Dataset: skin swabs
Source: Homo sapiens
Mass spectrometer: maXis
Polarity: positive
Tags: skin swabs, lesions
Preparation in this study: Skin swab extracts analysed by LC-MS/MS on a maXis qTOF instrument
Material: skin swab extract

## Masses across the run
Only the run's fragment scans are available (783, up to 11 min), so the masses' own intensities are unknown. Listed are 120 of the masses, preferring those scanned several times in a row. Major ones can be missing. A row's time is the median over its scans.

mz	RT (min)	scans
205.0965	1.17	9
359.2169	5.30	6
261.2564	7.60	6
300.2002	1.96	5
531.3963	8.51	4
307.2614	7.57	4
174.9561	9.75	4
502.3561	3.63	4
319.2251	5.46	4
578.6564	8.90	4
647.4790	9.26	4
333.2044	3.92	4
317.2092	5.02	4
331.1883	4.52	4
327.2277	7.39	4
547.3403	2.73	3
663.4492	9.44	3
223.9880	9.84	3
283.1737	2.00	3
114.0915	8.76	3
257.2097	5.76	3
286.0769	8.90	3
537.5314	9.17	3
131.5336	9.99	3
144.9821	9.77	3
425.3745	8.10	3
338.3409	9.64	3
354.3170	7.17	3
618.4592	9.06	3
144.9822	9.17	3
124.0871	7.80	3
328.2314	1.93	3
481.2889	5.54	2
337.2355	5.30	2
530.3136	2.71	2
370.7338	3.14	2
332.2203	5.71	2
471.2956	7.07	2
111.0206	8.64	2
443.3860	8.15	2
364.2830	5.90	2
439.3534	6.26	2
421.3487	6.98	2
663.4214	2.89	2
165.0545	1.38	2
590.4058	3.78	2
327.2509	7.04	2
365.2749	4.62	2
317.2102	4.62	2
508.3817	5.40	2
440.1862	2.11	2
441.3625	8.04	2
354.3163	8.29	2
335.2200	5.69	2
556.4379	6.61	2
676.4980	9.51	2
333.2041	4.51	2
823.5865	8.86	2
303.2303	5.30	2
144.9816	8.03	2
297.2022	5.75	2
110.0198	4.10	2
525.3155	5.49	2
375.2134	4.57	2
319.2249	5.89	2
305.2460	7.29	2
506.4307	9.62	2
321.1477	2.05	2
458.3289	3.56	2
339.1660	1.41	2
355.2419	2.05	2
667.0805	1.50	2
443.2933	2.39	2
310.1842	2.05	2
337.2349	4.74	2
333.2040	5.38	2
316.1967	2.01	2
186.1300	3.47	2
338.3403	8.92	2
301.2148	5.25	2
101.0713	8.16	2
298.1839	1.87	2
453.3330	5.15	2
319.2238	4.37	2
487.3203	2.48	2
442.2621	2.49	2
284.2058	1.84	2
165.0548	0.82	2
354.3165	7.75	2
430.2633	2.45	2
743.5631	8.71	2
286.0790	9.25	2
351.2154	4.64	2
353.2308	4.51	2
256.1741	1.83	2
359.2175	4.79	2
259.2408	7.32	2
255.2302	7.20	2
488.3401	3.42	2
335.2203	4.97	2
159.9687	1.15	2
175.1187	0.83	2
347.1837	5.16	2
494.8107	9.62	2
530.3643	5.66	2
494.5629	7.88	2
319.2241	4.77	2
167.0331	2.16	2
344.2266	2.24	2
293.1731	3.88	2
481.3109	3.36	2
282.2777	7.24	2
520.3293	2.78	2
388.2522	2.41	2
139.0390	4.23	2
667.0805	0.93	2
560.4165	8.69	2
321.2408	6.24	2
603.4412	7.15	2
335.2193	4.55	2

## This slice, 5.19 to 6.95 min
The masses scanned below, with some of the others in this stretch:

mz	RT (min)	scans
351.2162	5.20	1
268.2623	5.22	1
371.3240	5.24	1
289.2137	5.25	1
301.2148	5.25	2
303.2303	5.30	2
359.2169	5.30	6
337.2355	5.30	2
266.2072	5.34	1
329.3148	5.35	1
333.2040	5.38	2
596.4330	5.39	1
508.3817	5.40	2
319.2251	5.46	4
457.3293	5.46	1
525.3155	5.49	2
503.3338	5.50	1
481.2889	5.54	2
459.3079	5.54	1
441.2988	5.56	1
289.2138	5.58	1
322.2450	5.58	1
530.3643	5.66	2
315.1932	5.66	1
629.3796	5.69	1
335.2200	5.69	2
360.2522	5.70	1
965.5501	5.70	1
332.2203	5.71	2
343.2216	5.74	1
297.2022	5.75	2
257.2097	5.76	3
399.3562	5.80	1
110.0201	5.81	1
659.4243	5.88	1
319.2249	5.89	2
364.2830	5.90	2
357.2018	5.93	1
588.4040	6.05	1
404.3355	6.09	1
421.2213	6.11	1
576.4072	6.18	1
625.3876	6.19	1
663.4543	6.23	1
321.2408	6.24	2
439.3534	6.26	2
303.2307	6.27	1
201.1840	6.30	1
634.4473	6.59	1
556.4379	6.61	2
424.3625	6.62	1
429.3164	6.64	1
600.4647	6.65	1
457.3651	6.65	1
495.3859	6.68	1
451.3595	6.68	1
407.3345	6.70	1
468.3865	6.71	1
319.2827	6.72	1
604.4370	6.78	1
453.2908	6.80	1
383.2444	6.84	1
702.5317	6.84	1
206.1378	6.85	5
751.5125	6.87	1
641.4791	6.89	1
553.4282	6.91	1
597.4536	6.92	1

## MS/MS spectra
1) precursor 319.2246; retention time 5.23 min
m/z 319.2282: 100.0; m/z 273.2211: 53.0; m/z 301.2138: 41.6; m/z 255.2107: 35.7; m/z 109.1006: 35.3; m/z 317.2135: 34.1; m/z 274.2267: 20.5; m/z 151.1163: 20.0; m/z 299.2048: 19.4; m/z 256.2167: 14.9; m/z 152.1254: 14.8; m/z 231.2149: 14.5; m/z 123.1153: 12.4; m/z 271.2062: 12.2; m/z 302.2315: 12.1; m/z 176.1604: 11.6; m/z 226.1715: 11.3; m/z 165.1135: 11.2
The ion is C20H31O3+.
Annotated peaks:
  109.1006: C8H13+
  123.1153: C9H15+
  255.2107: C19H27+ (loss of CH2O2 + H2O)
  271.2062: C19H27O+ (loss of CH4O2)
  273.2211: C19H29O+ (loss of CH2O2)
  301.2138: C20H29O2+ (loss of H2O)
  319.2282: C20H31O3+ (precursor)

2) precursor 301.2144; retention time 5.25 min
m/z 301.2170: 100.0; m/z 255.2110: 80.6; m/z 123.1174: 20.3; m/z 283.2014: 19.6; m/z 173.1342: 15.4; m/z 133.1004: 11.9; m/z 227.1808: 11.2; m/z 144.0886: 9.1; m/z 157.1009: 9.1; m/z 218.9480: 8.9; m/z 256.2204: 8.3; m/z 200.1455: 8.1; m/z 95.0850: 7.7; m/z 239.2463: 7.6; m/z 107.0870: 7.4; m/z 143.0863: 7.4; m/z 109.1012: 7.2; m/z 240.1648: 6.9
The ion is C20H29O2+.
Annotated peaks:
  95.0850: C7H11+
  107.0870: C8H11+
  109.1012: C8H13+
  123.1174: C9H15+
  133.1004: C10H13+
  143.0863: C11H11+
  157.1009: C12H13+
  173.1342: C13H17+
  227.1808: C17H23+ (loss of C3H6O2)
  255.2110: C19H27+ (loss of CH2O2)
  301.2170: C20H29O2+ (precursor)

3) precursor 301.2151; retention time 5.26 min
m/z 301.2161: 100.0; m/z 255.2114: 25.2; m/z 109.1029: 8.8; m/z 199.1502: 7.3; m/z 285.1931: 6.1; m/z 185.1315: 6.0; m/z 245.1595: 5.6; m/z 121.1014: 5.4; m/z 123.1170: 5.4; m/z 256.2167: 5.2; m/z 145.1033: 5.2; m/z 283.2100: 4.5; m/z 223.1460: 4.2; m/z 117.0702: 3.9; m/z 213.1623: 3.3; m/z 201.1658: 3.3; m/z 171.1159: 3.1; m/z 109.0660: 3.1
The ion is C20H29O2+.
Annotated peaks:
  109.0660: C7H9O+
  109.1029: C8H13+
  117.0702: C9H9+
  121.1014: C9H13+
  123.1170: C9H15+
  171.1159: C13H15+
  185.1315: C14H17+
  199.1502: C15H19+
  201.1658: C15H21+
  213.1623: C16H21+ (loss of C4H8O2)
  223.1460: C17H19+
  255.2114: C19H27+ (loss of CH2O2)

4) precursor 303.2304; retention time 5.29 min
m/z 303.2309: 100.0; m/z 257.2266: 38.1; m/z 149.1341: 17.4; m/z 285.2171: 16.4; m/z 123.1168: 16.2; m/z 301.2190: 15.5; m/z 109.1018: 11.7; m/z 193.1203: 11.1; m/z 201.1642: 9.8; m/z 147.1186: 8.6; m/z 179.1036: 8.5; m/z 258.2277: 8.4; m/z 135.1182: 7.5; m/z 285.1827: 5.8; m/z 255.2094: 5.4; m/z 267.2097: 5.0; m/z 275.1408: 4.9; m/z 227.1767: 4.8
The ion is C20H31O2+.
Annotated peaks:
  109.1018: C8H13+
  123.1168: C9H15+
  135.1182: C10H15+
  149.1341: C11H17+
  193.1203: C12H17O2+
  201.1642: C15H21+
  227.1767: C17H23+ (loss of C3H8O2)
  255.2094: C19H27+ (loss of CH4O2)
  257.2266: C19H29+ (loss of CH2O2)
  267.2097: C20H27+ (loss of 2 H2O)
  303.2309: C20H31O2+ (precursor)

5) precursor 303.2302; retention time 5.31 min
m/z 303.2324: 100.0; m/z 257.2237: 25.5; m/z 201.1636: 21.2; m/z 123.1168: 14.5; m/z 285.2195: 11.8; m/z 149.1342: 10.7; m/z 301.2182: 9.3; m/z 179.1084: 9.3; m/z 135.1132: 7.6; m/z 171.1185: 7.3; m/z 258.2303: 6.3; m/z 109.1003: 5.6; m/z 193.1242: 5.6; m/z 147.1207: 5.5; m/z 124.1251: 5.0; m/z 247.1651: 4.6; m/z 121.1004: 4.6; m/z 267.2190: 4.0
The ion is C20H31O2+.
Annotated peaks:
  109.1003: C8H13+
  121.1004: C9H13+
  123.1168: C9H15+
  149.1342: C11H17+
  171.1185: C13H15+
  179.1084: C11H15O2+
  193.1242: C12H17O2+
  201.1636: C15H21+
  257.2237: C19H29+ (loss of CH2O2)
  285.2195: C20H29O+ (loss of H2O)
  303.2324: C20H31O2+ (precursor)

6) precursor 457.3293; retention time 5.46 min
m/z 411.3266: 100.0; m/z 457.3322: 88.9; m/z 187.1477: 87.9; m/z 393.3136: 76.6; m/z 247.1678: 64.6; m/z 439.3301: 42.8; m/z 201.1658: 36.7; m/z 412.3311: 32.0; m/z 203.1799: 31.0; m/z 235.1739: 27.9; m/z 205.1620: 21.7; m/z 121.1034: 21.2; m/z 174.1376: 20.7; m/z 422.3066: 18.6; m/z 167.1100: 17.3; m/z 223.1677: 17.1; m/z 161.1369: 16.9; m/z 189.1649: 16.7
The ion is C29H45O4+.
Annotated peaks:
  187.1477: C14H19+
  189.1649: C14H21+
  201.1658: C15H21+
  203.1799: C15H23+
  223.1677: C14H23O2+
  247.1678: C16H23O2+
  393.3136: C28H41O+ (loss of CH2O2 + H2O)
  411.3266: C28H43O2+ (loss of CH2O2)
  457.3322: C29H45O4+ (precursor)

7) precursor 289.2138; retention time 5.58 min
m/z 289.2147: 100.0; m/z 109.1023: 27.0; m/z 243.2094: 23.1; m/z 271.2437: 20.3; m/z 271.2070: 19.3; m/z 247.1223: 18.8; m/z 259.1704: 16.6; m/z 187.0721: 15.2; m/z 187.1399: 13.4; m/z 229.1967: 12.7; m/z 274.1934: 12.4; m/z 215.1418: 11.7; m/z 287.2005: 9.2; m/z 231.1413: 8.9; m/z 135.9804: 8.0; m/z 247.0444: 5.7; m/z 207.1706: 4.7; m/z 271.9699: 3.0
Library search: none. Formula: undetermined. Losses from the precursor: CH2O2 to 243.2094. Fragments with one fitting formula: 109.1023 C8H13+.

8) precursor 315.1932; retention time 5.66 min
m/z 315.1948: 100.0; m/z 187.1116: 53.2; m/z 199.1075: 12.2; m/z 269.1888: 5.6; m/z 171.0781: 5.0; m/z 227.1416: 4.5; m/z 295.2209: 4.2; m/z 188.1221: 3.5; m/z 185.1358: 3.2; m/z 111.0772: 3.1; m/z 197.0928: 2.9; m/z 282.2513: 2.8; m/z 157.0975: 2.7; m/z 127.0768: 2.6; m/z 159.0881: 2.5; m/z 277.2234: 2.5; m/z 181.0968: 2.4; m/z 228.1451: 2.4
[M+H]+ of C20H26O3; a weak lead is CC(C)c1ccc2c(c1)C(=O)CC1C(C)(C(=O)O)CCCC21C or something close to it.
Annotated peaks:
  127.0768: C7H11O2+
  187.1116: C13H15O+
  227.1416: C16H19O+ (loss of C4H8O2)
  269.1888: C19H25O+ (loss of CH2O2)
  315.1948: C20H27O3+ (precursor)
Structure candidates for C20H26O3 [M+H]+, most likely first:
  CC(C)c1ccc2c(c1)C(=O)CC1C(C)(C(=O)O)CCCC21C, p=43%
  CC(C)c1ccc2c(c1)C(=O)C(O)C1C(C)(C=O)CCCC21C, p=8%
  other, p=49%

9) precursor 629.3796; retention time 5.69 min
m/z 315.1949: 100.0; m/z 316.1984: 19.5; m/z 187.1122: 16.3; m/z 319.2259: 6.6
Comes out with scan 8, and together they fit one molecule, C20H26O3, as [M+H]+ there and [2M+H]+ here. So this ion is probably C40H53O6+.
Annotated peaks:
  187.1122: C13H15O+
  315.1949: C20H27O3+
  319.2259: C20H31O3+

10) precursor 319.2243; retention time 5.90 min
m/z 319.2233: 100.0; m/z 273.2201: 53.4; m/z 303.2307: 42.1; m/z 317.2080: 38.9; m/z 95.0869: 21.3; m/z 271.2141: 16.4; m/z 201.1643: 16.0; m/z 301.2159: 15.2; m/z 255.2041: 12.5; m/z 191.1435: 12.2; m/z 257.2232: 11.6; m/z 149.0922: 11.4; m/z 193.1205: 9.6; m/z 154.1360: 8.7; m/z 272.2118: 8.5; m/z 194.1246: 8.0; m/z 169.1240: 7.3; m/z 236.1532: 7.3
The ion is C20H31O3+.
Annotated peaks:
  95.0869: C7H11+
  169.1240: C10H17O2+
  191.1435: C13H19O+
  193.1205: C12H17O2+
  201.1643: C15H21+
  257.2232: C19H29+ (loss of CH2O3)
  273.2201: C19H29O+ (loss of CH2O2)
  301.2159: C20H29O2+ (loss of H2O)
  319.2233: C20H31O3+ (precursor)
Structure candidates for C20H30O3 [M+H]+, most likely first:
  Isosteviol, CC12CCC3C(CCC4C(C)(C(=O)O)CCCC34C)(CC1=O)C2, p=24%
  other, p=76%

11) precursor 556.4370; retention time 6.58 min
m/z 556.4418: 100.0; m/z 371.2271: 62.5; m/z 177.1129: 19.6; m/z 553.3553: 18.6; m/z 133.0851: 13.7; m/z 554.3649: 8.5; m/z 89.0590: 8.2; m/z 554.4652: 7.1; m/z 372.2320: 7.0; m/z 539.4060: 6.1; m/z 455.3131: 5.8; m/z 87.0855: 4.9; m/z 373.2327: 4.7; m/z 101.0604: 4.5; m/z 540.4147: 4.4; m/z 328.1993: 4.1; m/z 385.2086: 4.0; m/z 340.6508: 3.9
Tentative composition C28H62NO9+.
Annotated peaks:
  89.0590: C4H9O2+
  101.0604: C5H9O2+
  133.0851: C6H13O3+
  177.1129: C8H17O4+
  328.1993: C13H30NO8+
  371.2271: C16H35O9+
  540.4147: C27H58NO9+ (loss of CH4)
  556.4418: C28H62NO9+ (precursor)
Structure candidates for C28H58O9 [M+NH4]+, most likely first:
  Octaethylene glycol monododecyl ether, CCCCCCCCCCCCOCCOCCOCCOCCOCCOCCOCCOCCO, p=49%
  other, p=51%

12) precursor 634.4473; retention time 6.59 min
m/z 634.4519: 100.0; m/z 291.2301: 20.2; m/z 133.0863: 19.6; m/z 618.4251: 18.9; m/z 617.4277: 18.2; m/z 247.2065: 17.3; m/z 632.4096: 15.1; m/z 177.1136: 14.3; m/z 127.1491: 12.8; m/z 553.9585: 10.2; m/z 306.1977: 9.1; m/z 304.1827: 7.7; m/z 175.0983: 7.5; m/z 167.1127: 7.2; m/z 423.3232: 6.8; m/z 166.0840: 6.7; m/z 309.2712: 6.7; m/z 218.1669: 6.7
Tentative composition C33H64NO10+.
Annotated peaks:
  127.1491: C9H19+
  133.0863: C6H13O3+
  177.1136: C8H17O4+
  247.2065: C17H27O+
  291.2301: C19H31O2+
  617.4277: C33H61O10+ (loss of NH3)
  618.4251: C32H60NO10+ (loss of CH4)
  634.4519: C33H64NO10+ (precursor)

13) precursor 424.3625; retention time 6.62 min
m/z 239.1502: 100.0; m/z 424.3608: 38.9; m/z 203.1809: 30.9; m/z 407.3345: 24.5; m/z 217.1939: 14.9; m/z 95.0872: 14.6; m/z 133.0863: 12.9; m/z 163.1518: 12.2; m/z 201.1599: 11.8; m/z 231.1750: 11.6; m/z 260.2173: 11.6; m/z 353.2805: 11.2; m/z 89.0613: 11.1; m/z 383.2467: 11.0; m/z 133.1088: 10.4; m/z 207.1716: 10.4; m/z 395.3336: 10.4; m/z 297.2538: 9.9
[M+NH4]+ of C22H46O6; probably Laureth-5, CCCCCCCCCCCCOCCOCCOCCOCCOCCO or a near isomer.
Annotated peaks:
  95.0872: C7H11+
  203.1809: C15H23+
  207.1716: C14H23O+
  217.1939: C16H25+
  231.1750: C16H23O+
  239.1502: C10H23O6+
  407.3345: C22H47O6+ (loss of NH3)
  424.3608: C22H50NO6+ (precursor)
Structure candidates for C22H46O6 [M+NH4]+, most likely first:
  Laureth-5, CCCCCCCCCCCCOCCOCCOCCOCCOCCO, p=46%
  other, p=54%

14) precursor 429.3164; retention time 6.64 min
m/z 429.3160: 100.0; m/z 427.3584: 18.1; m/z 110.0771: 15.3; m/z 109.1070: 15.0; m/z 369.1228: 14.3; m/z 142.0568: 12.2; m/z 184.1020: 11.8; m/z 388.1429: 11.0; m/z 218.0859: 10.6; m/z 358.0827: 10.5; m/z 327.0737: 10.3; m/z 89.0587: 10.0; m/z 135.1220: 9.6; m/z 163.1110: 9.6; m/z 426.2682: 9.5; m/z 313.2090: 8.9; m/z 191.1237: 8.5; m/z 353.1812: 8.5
Comes out with scan 13, and together they fit one molecule, C22H46O6, as [M+NH4]+ there and [M+Na]+ here. The ion is then C22H46NaO6+.

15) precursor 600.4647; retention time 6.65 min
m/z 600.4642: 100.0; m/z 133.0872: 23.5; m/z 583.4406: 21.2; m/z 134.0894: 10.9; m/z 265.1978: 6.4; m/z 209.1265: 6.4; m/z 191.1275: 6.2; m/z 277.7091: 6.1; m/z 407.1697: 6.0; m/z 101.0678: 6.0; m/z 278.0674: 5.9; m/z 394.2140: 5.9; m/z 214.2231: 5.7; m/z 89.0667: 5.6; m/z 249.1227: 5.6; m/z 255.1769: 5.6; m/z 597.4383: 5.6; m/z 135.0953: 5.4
Tentative composition C30H66NO10+.

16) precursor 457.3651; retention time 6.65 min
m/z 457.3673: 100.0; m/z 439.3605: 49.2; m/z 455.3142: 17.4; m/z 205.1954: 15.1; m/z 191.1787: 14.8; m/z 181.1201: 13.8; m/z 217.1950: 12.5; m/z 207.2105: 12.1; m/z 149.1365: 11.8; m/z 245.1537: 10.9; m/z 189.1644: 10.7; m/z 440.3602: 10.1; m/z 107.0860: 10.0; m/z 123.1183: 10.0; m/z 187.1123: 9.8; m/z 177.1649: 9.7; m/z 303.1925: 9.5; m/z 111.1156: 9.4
Tentative composition C30H49O3+.
Annotated peaks:
  107.0860: C8H11+
  111.1156: C8H15+
  123.1183: C9H15+
  177.1649: C13H21+
  181.1201: C11H17O2+
  187.1123: C13H15O+
  189.1644: C14H21+
  191.1787: C14H23+
  205.1954: C15H25+
  207.2105: C15H27+
  217.1950: C16H25+
  245.1537: C16H21O2+
  303.1925: C19H27O3+
  439.3605: C30H47O2+ (loss of H2O)
  457.3673: C30H49O3+ (precursor)
Structure candidates for C30H48O3 [M+H]+, most likely first:
  Katonic acid, CC1(C(=O)O)CCC2(C)CCC3(C)C(=CCC4C5(C)CCC(O)C(C)(C)C5CCC43C)C2C1, p=8%
  Beta-Boswellic acid, CC1CCC2(C)CCC3(C)C(=CCC4C5(C)CCC(O)C(C)(C(=O)O)C5CCC43C)C2C1C, p=4%
  CC1CCC2(C)CCC3(C)C(=CCC4(C)C3CCC3C(C)(C(=O)O)C(O)CCC34C)C2C1C, p=4%
  other, p=84%

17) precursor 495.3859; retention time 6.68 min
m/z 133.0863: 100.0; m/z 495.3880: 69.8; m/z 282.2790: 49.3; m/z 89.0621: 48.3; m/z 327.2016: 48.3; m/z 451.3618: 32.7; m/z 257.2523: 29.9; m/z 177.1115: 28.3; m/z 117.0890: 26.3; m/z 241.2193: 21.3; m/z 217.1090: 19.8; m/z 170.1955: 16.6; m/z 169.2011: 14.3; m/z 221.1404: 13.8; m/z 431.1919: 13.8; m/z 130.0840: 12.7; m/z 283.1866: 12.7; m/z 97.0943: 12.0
Likely formula C26H54O8 ([M+H]+, ion C26H55O8+).
Annotated peaks:
  117.0890: C6H13O2+
  133.0863: C6H13O3+
  177.1115: C8H17O4+
  217.1090: C10H17O5+
  221.1404: C10H21O5+
  327.2016: C14H31O8+
  451.3618: C24H51O7+ (loss of C2H4O)
  495.3880: C26H55O8+ (precursor)
Structure candidates for C26H54O8 [M+H]+, most likely first:
  Dodecylheptaglycol, CCCCCCCCCCCCOCCOCCOCCOCCOCCOCCOCCO, p=38%
  CCCCCCOCCOCCOCCOCCOCCOCCOCCOCCCCCC, p=3%
  other, p=59%

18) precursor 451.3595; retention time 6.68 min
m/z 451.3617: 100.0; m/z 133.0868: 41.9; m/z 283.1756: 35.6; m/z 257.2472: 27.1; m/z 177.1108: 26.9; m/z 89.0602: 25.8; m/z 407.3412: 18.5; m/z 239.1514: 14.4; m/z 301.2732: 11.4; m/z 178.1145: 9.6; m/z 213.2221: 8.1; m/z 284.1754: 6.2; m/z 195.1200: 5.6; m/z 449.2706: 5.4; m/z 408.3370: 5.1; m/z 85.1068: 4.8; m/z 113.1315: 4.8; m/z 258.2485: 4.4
Likely formula C24H50O7 ([M+H]+, ion C24H51O7+).
Annotated peaks:
  113.1315: C8H17+
  213.2221: C14H29O+
  239.1514: C10H23O6+
  257.2472: C16H33O2+
  283.1756: C12H27O7+
  301.2732: C18H37O3+
  451.3617: C24H51O7+ (precursor)
Structure candidates for C24H50O7 [M+H]+, most likely first:
  Hexaethylene glycol monododecyl ether, CCCCCCCCCCCCOCCOCCOCCOCCOCCOCCO, p=46%
  other, p=54%

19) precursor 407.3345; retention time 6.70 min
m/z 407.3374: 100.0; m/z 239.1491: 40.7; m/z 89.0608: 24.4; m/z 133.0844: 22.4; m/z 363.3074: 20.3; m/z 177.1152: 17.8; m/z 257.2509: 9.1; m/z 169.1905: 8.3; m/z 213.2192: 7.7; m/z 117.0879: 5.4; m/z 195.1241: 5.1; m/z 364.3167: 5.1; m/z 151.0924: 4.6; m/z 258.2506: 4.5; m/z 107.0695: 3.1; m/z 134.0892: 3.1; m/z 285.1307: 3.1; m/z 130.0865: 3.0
[M+H]+ of C22H46O6; a weak lead is Laureth-5, CCCCCCCCCCCCOCCOCCOCCOCCOCCO or something close to it.
Annotated peaks:
  107.0695: C4H11O3+
  195.1241: C8H19O5+
  213.2192: C14H29O+
  239.1491: C10H23O6+
  363.3074: C20H43O5+ (loss of C2H4O)
  407.3374: C22H47O6+ (precursor)
Structure candidates for C22H46O6 [M+H]+, most likely first:
  Laureth-5, CCCCCCCCCCCCOCCOCCOCCOCCOCCO, p=38%
  CCCCCCCCC(C)CCOCCOCCOCCOCCOCCO, p=3%
  other, p=59%

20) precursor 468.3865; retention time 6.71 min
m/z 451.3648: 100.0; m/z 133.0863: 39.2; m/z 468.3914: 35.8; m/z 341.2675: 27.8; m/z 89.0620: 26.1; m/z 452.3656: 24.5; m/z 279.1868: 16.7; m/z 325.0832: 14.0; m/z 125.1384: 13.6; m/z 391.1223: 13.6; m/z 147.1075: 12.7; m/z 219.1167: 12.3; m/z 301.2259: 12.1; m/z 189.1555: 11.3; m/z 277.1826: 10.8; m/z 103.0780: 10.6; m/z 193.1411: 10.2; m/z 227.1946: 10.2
Appears at about the same time as scan 18, and together they fit one molecule, C24H50O7, as [M+H]+ there and [M+NH4]+ here. The ion is then C24H54NO7+.

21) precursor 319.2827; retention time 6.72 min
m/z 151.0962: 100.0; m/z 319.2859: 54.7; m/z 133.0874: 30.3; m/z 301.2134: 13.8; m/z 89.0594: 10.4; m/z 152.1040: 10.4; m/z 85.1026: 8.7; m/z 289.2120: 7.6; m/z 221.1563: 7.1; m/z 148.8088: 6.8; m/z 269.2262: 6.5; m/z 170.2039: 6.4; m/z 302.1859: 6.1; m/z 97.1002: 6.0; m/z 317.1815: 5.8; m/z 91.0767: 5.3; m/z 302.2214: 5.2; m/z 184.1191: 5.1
Likely formula C18H38O4 ([M+H]+, ion C18H39O4+).
Annotated peaks:
  85.1026: C6H13+
  91.0767: C4H11O2+
  97.1002: C7H13+
  151.0962: C6H15O4+
  319.2859: C18H39O4+ (precursor)
Structure candidates for C18H38O4 [M+H]+, most likely first:
  Triethylene Glycol Monododecyl Ether, CCCCCCCCCCCCOCCOCCOCCO, p=16%
  other, p=84%

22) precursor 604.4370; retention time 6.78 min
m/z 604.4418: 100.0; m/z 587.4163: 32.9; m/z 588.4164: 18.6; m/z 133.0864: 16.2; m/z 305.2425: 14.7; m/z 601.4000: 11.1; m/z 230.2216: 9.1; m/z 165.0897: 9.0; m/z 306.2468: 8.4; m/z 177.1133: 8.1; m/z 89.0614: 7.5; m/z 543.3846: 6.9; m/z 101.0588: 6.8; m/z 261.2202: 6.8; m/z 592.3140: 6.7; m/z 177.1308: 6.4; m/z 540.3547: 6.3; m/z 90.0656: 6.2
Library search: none. Formula: undetermined. Fragments with one fitting formula: 89.0614 C4H9O2+. Often a marker: 89.0614 (polyethylene glycol unit); isomers are possible.

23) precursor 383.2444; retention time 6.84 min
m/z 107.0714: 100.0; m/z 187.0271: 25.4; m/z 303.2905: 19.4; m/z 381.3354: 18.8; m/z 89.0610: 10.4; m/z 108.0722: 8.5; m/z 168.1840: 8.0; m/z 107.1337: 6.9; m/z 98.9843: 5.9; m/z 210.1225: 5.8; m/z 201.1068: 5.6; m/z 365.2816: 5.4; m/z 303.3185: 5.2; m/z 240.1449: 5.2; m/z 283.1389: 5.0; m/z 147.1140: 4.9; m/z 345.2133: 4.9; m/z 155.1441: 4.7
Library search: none. Formula: undetermined. Losses from the precursor: SO3 to 303.2905. Fragments with one fitting formula: 89.0610 C4H9O2+.

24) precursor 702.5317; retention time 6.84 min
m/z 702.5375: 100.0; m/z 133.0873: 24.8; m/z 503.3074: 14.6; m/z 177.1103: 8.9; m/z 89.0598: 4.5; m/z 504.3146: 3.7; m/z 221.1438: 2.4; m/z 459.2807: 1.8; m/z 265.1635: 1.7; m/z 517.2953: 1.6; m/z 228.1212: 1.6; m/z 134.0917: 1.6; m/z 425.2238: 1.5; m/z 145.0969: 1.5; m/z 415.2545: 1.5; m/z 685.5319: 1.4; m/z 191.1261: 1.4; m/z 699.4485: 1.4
Tentative composition C35H76NO12+.
Annotated peaks:
  89.0598: C4H9O2+
  133.0873: C6H13O3+
  177.1103: C8H17O4+
  191.1261: C9H19O4+
  228.1212: C11H18NO4+
  265.1635: C12H25O6+
  415.2545: C18H39O10+
  459.2807: C20H43O11+
  503.3074: C22H47O12+
  702.5375: C35H76NO12+ (precursor)
Structure candidates for C35H72O12 [M+NH4]+, most likely first:
  CCCCCCCCCCCCCOCCOCCOCCOCCOCCOCCOCCOCCOCCOCCOCCO, p=26%
  CCCCCCCCCCCC(C)OCCOCCOCCOCCOCCOCCOCCOCCOCCOCCOCCO (in silico), p=4%
  other, p=70%

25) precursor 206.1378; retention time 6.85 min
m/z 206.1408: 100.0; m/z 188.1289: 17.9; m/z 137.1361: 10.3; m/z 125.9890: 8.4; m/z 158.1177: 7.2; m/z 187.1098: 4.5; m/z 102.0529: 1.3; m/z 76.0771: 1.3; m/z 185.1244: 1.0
[M+H]+ of C9H19NO4; best candidate, uncertain: Dexpanthenol, CC(C)(CO)C(O)C(=O)NCCCO.
Annotated peaks:
  76.0771: C3H10NO+
  102.0529: C4H8NO2+
  158.1177: C8H16NO2+ (loss of CH4O2)
  188.1289: C9H18NO3+ (loss of H2O)
  206.1408: C9H20NO4+ (precursor)
Structure candidates for C9H19NO4 [M+H]+, most likely first:
  Dexpanthenol, CC(C)(CO)C(O)C(=O)NCCCO, p=53%
  2-(hydroxymethyl)-6-propylpiperidine-3,4,5-triol, CCCC1NC(CO)C(O)C(O)C1O, p=4%
  2-(hydroxymethyl)-2-propylpiperidine-3,4,5-triol, CCCC1(CO)NCC(O)C(O)C1O, p=3%
  other, p=40%

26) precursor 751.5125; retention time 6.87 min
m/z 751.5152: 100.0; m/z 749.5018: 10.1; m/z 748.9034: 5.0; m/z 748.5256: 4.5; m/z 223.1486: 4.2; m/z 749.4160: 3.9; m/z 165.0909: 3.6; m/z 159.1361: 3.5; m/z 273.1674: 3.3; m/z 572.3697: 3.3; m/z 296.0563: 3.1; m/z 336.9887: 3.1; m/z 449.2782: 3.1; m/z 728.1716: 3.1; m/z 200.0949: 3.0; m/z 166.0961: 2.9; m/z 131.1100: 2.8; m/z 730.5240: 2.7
Tentative composition C37H76NaO13+. This ion alone may not settle the call.

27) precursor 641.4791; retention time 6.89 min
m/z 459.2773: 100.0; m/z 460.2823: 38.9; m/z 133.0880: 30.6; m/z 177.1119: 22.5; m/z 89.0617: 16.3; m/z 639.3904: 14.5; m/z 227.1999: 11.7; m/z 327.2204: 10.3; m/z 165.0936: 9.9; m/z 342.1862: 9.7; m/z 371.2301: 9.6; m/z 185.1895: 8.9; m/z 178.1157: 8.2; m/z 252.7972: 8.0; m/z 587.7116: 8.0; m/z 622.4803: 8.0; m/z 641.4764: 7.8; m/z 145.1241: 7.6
Tentative composition C33H69O11+. This ion alone may not settle the call.
Annotated peaks:
  177.1119: C8H17O4+
  185.1895: C12H25O+
  227.1999: C14H27O2+
  371.2301: C16H35O9+
  459.2773: C20H43O11+
  641.4764: C33H69O11+ (precursor)

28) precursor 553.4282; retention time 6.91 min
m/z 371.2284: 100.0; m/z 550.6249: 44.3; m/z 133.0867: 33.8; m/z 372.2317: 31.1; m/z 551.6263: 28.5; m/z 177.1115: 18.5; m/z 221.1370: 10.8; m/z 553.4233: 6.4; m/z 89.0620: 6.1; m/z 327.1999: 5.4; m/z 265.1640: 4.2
Tentative composition C29H61O9+.
Annotated peaks:
  133.0867: C6H13O3+
  177.1115: C8H17O4+
  221.1370: C10H21O5+
  265.1640: C12H25O6+
  327.1999: C14H31O8+
  371.2284: C16H35O9+
Structure candidates for C29H60O9 [M+H]+, most likely first:
  CCCCCCCCCCCC(C)OCCOCCOCCOCCOCCOCCOCCOCCO, p=41%
  CCCCCCCCCCCCCOCCOCCOCCOCCOCCOCCOCCOCCO, p=5%
  other, p=54%

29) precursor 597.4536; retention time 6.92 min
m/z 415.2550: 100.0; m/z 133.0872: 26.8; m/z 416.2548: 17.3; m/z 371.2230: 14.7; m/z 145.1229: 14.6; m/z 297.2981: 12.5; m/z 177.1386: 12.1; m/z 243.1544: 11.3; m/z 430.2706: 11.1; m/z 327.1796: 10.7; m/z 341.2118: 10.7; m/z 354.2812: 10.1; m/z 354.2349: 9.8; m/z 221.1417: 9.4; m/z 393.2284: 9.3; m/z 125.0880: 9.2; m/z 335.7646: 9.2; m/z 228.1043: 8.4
Tentative composition C31H65O10+. This scan alone may not settle the call.
Annotated peaks:
  133.0872: C6H13O3+
  145.1229: C8H17O2+
  327.1796: C17H27O6+
  371.2230: C16H35O9+
  415.2550: C18H39O10+
Structure candidates for C31H64O10 [M+H]+, most likely first:
  CCCCCCCC(CCCCC)OCCOCCOCCOCCOCCOCCOCCOCCOCCO, p=11%
  CCCCCCCCCCCCCOCCOCCOCCOCCOCCOCCOCCOCCOCCO, p=10%
  other, p=79%

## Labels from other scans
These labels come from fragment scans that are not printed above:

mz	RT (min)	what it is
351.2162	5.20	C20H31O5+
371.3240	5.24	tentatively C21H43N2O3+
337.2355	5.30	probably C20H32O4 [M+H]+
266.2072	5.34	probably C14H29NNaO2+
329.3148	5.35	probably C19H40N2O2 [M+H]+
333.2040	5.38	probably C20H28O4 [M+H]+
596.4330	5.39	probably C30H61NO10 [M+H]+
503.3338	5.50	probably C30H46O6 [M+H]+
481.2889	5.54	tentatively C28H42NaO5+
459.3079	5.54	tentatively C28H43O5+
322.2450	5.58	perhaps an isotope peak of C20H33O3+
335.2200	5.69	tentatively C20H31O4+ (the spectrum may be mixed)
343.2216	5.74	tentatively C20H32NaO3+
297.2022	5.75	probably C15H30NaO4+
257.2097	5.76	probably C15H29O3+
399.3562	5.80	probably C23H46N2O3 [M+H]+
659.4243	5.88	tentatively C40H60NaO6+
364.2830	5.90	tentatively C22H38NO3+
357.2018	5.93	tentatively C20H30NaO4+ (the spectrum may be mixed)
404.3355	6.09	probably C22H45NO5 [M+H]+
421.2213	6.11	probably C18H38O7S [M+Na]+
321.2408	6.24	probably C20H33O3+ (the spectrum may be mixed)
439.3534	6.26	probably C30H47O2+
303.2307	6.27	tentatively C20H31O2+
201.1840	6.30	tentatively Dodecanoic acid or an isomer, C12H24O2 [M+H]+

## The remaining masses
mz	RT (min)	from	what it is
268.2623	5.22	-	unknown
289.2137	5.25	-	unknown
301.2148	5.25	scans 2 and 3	C20H29O2+
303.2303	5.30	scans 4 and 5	C20H31O2+
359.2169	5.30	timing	probably [M+Na]+ of the molecule that gives 337.2355 (C20H32O4)
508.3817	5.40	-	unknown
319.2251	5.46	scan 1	C20H31O3+
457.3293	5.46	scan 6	C29H45O4+
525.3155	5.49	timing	probably [M+Na]+ of the molecule that gives 503.3338 (C30H46O6)
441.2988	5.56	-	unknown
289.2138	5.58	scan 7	unknown
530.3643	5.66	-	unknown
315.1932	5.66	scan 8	tentatively CC(C)c1ccc2c(c1)C(=O)CC1C(C)(C(=O)O)CCCC21C or an isomer, C20H26O3 [M+H]+
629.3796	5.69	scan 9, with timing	probably [2M+H]+ of the molecule that gives 315.1932 (tentatively CC(C)c1ccc2c(c1)C(=O)CC1C(C)(C(=O)O)CCCC21C or an isomer)
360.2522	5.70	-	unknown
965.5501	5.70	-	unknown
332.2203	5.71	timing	probably [M+NH4]+ of the molecule that gives 315.1932 (tentatively CC(C)c1ccc2c(c1)C(=O)CC1C(C)(C(=O)O)CCCC21C or an isomer)
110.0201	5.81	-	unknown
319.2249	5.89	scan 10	C20H31O3+
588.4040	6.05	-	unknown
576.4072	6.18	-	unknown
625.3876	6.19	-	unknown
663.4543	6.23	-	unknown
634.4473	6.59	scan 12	tentatively C33H64NO10+
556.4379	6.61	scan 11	tentatively C28H62NO9+
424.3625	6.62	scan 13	likely Laureth-5 or an isomer, C22H46O6 [M+NH4]+, usually a lab contaminant
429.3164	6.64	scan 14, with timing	probably [M+Na]+ of the molecule that gives 424.3625 (likely Laureth-5 or an isomer), usually a lab contaminant
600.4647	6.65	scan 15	tentatively C30H66NO10+
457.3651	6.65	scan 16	tentatively C30H49O3+
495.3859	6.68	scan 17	probably C26H54O8 [M+H]+
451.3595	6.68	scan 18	probably C24H50O7 [M+H]+
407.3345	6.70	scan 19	tentatively Laureth-5 or an isomer, C22H46O6 [M+H]+, usually a lab contaminant
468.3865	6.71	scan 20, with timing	probably [M+NH4]+ of the molecule that gives 451.3595 (C24H50O7)
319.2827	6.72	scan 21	probably C18H38O4 [M+H]+
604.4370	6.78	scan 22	unknown
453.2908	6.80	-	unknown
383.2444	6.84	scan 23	unknown
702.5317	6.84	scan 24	tentatively C35H76NO12+
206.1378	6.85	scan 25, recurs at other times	tentatively Dexpanthenol, C9H19NO4 [M+H]+ (perhaps background, or a peak's tail)
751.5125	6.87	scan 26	tentatively C37H76NaO13+
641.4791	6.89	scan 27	tentatively C33H69O11+
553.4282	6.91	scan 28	tentatively C29H61O9+
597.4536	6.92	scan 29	tentatively C31H65O10+

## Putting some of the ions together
- At 5.30 min, 2 masses probably come from one molecule, C20H32O4: 337.2355 [M+H]+ and 359.2169 [M+Na]+.
- At 5.50 min, 2 masses probably come from one molecule, C30H46O6: 503.3338 [M+H]+ and 525.3155 [M+Na]+.
- At 5.66 min, 3 masses probably come from one molecule, tentatively CC(C)c1ccc2c(c1)C(=O)CC1C(C)(C(=O)O)CCCC21C or an isomer (C20H26O3): 315.1932 [M+H]+, 332.2203 [M+NH4]+ and 629.3796 [2M+H]+.
- At 6.62 min, 2 masses probably come from one molecule, likely Laureth-5 or an isomer (C22H46O6), usually a lab contaminant: 424.3625 [M+NH4]+ and 429.3164 [M+Na]+.
- At 6.68 min, 2 masses probably come from one molecule, C24H50O7: 451.3595 [M+H]+ and 468.3865 [M+NH4]+.